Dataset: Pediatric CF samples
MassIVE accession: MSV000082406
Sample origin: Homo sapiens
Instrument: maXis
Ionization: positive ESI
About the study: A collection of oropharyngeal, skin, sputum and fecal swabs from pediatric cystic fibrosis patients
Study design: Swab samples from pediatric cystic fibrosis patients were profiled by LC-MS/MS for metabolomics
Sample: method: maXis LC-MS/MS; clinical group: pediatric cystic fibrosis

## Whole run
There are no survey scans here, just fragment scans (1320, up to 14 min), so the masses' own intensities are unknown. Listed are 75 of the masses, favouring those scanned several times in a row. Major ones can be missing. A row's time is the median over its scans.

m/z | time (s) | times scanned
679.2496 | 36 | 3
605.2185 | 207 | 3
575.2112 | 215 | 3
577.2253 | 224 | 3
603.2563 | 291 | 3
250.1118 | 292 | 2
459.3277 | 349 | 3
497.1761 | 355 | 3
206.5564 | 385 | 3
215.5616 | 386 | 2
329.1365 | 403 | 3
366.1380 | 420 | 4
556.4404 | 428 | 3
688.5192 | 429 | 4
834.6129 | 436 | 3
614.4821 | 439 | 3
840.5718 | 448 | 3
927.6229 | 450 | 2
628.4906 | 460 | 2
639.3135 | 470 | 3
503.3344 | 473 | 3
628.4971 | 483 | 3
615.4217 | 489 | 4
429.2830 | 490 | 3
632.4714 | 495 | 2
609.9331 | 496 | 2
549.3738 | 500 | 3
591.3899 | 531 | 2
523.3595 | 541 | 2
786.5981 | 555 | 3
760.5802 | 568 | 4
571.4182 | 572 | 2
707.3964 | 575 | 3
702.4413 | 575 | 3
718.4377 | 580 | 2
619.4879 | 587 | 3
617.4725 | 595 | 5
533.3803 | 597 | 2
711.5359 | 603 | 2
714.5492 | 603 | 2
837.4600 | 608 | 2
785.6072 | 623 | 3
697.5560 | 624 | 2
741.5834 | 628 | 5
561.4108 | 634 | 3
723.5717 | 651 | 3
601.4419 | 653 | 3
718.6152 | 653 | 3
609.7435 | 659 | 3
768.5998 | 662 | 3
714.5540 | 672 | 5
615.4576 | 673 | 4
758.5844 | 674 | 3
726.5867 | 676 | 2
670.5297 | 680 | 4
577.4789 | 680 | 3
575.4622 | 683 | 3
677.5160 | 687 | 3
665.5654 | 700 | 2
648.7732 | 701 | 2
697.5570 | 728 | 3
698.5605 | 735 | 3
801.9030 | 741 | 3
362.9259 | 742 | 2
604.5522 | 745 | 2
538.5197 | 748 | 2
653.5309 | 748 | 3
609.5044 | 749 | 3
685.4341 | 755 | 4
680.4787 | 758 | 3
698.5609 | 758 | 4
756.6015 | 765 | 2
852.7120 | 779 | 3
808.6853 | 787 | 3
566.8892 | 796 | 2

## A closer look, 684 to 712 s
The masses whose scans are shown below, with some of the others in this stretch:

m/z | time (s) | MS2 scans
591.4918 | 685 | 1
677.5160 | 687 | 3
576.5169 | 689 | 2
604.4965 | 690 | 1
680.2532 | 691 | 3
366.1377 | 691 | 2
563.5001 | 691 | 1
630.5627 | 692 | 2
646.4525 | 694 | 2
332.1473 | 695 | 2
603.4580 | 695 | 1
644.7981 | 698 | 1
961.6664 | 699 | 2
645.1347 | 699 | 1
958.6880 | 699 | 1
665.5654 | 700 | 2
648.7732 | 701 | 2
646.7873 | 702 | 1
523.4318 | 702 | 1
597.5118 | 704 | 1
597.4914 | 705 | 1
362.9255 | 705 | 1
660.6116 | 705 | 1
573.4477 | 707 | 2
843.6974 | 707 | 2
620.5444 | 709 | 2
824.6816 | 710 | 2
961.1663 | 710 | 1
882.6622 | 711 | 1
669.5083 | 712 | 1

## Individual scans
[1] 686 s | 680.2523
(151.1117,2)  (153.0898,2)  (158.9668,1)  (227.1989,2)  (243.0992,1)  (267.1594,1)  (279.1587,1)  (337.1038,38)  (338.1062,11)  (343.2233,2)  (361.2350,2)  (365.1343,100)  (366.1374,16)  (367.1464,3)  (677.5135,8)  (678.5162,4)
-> Ranked ion formulas (unconfirmed): C30H43NNaO15+ 0.20. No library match.

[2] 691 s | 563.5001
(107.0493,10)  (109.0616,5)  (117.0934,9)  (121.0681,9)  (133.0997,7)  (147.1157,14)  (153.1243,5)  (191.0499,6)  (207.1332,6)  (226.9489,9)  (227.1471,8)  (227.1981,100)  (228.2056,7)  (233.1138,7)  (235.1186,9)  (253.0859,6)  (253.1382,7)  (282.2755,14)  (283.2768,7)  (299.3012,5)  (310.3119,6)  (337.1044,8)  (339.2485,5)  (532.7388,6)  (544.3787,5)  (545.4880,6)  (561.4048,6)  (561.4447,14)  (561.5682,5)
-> Fragments with one fitting formula: 147.1157 C11H15+, 107.0493 C7H7O+. No confident formula. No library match.

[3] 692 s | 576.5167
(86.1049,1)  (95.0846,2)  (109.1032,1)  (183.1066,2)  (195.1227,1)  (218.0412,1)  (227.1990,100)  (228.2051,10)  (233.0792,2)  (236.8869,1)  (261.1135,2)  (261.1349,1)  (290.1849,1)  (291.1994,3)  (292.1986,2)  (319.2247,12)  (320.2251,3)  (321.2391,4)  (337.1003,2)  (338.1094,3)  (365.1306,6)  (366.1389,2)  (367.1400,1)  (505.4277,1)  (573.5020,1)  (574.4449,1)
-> Likely 2-[2-[2-(2-tridecoxyethoxy)ethoxy]ethoxy]ethyl dodecanoate, CCCCCCCCCCCCCOCCOCCOCCOCCOC(=O)CCCCCCCCCCC or a close isomer (C33H66O6, [M+NH4]+). Class: Fatty Acyls.
Fragment ions:
  227.1990: C14H27O2+

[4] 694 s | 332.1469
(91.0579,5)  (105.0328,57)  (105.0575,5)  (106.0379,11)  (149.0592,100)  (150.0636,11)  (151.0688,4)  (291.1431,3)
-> Likely Diethylene glycol dibenzoate, O=C(OCCOCCOC(=O)c1ccccc1)c1ccccc1 or a close isomer (C18H18O5, [M+NH4]+). Class: Benzene and substituted derivatives.
Fragment ions:
  105.0328: C7H5O+
  149.0592: C9H9O2+
Candidates for C18H18O5 [M+NH4]+, with the chance of each:
  Diethylene glycol dibenzoate, O=C(OCCOCCOC(=O)c1ccccc1)c1ccccc1 (0.48)
  other (0.52)

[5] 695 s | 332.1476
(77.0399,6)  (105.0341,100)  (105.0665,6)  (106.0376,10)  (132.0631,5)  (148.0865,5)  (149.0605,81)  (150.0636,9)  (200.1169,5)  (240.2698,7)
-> [M+NH4]+ of C18H18O5, probably Diethylene glycol dibenzoate, O=C(OCCOCCOC(=O)c1ccccc1)c1ccccc1. This scan alone may not settle the call.
Fragment ions:
  105.0341: C7H5O+ benzoyl
Candidates for C18H18O5 [M+NH4]+, with the chance of each:
  Diethylene glycol dibenzoate, O=C(OCCOCCOC(=O)c1ccccc1)c1ccccc1 (0.78)
  other (0.22)

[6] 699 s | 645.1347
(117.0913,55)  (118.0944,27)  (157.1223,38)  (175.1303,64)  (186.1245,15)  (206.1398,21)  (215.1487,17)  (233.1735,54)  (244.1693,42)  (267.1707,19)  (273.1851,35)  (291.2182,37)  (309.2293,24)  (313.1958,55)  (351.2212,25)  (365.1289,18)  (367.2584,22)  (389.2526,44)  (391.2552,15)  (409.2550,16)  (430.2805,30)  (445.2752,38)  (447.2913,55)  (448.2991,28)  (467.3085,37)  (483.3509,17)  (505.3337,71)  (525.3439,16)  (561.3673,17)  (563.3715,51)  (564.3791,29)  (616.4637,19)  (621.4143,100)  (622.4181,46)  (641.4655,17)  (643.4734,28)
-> Fragments with one fitting formula: 157.1223 C9H17O2+, 117.0913 C6H13O2+. No confident formula. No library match.

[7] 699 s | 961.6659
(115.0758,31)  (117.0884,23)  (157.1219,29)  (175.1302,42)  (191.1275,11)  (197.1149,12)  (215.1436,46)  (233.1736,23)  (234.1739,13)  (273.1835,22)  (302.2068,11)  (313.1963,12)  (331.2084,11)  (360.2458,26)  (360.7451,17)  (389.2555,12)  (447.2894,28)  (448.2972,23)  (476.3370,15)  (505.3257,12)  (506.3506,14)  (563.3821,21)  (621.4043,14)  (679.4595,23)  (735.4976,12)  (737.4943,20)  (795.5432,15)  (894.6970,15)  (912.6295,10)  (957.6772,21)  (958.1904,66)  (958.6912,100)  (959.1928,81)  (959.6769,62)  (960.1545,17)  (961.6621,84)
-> Fragments with one fitting formula: 157.1219 C9H17O2+, 115.0758 C6H11O2+. No confident formula. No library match.

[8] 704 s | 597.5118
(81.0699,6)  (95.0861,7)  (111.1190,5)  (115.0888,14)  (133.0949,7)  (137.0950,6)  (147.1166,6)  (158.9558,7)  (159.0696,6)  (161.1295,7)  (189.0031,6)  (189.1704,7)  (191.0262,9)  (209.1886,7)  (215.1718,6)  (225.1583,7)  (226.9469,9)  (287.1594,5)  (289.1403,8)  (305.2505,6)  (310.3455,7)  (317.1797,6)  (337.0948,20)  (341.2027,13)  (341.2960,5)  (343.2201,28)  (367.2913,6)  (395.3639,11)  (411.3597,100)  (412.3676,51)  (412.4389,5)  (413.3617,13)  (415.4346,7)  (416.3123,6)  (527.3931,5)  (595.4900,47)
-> Fragments with one fitting formula: 147.1166 C11H15+, 81.0699 C6H9+. No confident formula. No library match.

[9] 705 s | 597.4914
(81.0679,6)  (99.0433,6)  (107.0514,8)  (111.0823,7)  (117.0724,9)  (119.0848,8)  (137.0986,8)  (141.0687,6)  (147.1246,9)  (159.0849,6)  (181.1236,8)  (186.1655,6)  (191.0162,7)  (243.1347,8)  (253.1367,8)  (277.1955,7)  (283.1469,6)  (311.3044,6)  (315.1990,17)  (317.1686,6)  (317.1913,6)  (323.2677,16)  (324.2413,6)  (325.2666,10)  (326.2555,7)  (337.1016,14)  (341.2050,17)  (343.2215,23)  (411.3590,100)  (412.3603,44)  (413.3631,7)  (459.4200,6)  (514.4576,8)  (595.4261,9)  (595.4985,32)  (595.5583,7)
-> Fragments with one fitting formula: 141.0687 C11H9+, 119.0848 C9H11+. No confident formula. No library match.

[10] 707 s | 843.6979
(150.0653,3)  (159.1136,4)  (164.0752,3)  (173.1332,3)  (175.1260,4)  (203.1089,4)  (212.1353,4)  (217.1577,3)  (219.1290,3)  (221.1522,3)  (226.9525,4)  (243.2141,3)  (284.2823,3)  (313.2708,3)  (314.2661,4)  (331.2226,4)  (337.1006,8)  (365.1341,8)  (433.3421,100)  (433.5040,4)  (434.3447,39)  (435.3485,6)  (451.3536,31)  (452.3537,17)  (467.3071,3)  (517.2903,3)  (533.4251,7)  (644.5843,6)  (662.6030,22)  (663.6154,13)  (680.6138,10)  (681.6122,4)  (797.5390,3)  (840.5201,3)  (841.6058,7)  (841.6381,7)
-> Ion formula probably C58H92NaO2+.
Fragment ions:
  433.3421: C29H46NaO+

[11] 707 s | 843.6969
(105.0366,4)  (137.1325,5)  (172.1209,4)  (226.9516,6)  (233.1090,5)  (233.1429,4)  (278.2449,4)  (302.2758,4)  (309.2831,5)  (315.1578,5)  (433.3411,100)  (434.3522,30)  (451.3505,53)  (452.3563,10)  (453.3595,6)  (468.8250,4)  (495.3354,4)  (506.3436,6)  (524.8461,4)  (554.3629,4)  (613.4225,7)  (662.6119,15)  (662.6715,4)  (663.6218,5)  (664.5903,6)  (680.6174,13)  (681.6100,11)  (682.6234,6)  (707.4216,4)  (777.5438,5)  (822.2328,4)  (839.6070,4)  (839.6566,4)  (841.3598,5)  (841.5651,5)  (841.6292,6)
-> Ion formula probably C58H92NaO2+.
Fragment ions:
  137.1325: C10H17+
  433.3411: C29H46NaO+

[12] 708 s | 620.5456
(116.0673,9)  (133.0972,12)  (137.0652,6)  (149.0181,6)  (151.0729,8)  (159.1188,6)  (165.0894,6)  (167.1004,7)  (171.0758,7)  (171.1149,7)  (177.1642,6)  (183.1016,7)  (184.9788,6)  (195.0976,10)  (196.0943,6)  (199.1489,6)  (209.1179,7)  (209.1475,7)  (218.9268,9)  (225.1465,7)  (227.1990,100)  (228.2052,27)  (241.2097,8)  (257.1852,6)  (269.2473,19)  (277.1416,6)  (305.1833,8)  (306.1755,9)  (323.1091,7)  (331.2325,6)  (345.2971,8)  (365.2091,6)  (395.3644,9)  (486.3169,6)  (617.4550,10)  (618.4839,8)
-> Tentatively CCCCCCCCCCCCCOCCOCCOCCOCCOCCOC(=O)CCCCCCCCCCC or a related isomer (C35H70O7, [M+NH4]+). This scan alone may not settle the call.
Fragment ions:
  177.1642: C13H21+
  183.1016: C10H15O3+
  227.1990: C14H27O2+
  269.2473: C17H33O2+
  345.2971: C20H41O4+

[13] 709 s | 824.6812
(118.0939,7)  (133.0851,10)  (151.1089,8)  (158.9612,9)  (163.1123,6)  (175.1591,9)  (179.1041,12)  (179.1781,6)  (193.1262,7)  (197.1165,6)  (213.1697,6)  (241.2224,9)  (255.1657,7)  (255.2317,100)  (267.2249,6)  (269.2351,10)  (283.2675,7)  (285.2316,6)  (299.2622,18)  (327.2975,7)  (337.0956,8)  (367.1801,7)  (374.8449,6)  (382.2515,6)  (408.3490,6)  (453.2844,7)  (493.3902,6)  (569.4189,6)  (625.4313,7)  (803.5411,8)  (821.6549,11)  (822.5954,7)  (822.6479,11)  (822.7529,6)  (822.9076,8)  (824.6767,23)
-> No confident formula. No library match.

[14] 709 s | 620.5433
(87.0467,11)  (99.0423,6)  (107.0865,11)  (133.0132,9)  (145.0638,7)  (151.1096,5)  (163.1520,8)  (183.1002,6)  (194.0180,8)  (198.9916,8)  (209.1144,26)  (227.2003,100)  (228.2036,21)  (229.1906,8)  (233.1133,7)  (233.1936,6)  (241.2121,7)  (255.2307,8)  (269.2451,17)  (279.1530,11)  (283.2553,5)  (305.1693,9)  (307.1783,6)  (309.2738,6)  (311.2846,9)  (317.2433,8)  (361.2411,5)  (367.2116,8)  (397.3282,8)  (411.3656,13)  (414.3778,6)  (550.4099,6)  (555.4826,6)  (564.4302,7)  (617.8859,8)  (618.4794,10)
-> Ion formula probably C35H74NO7+. This scan alone may not settle the call.

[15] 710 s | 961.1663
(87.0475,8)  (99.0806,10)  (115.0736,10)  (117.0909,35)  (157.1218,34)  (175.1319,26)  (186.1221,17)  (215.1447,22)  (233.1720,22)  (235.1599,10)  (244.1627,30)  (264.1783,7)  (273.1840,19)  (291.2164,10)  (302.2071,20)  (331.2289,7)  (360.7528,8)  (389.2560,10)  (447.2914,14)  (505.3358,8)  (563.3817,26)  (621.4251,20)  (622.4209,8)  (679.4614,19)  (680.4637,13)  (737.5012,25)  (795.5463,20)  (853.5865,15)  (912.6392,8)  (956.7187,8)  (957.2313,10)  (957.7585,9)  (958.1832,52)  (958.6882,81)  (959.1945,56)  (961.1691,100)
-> Fragments with one fitting formula: 157.1218 C9H17O2+, 117.0909 C6H13O2+, 99.0806 C6H11O+. No confident formula. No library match.

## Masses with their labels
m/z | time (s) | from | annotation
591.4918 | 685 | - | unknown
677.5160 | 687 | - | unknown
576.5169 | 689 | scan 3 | likely 2-[2-[2-(2-tridecoxyethoxy)ethoxy]ethoxy]ethyl dodecanoate or an isomer, C33H66O6 [M+NH4]+, usually a lab contaminant
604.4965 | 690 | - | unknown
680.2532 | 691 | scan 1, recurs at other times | unknown (perhaps background, or a peak's tail)
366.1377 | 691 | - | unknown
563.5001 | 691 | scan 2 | unknown
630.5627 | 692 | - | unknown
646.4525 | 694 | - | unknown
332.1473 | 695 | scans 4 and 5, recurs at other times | likely Diethylene glycol dibenzoate or an isomer, C18H18O5 [M+NH4]+, usually a lab contaminant (perhaps background, or a peak's tail)
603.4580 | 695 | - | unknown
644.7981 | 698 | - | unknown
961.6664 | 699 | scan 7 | unknown
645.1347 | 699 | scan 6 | unknown
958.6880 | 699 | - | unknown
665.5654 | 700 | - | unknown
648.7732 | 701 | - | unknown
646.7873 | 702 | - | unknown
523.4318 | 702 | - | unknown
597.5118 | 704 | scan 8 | unknown
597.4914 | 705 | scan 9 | unknown
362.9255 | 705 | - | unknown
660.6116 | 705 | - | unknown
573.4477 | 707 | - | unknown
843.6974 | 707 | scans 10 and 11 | tentatively C58H92NaO2+
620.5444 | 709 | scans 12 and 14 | tentatively CCCCCCCCCCCCCOCCOCCOCCOCCOCCOC(=O)CCCCCCCCCCC or an isomer, C35H70O7 [M+NH4]+, usually a lab contaminant
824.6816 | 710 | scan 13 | unknown
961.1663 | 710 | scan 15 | unknown
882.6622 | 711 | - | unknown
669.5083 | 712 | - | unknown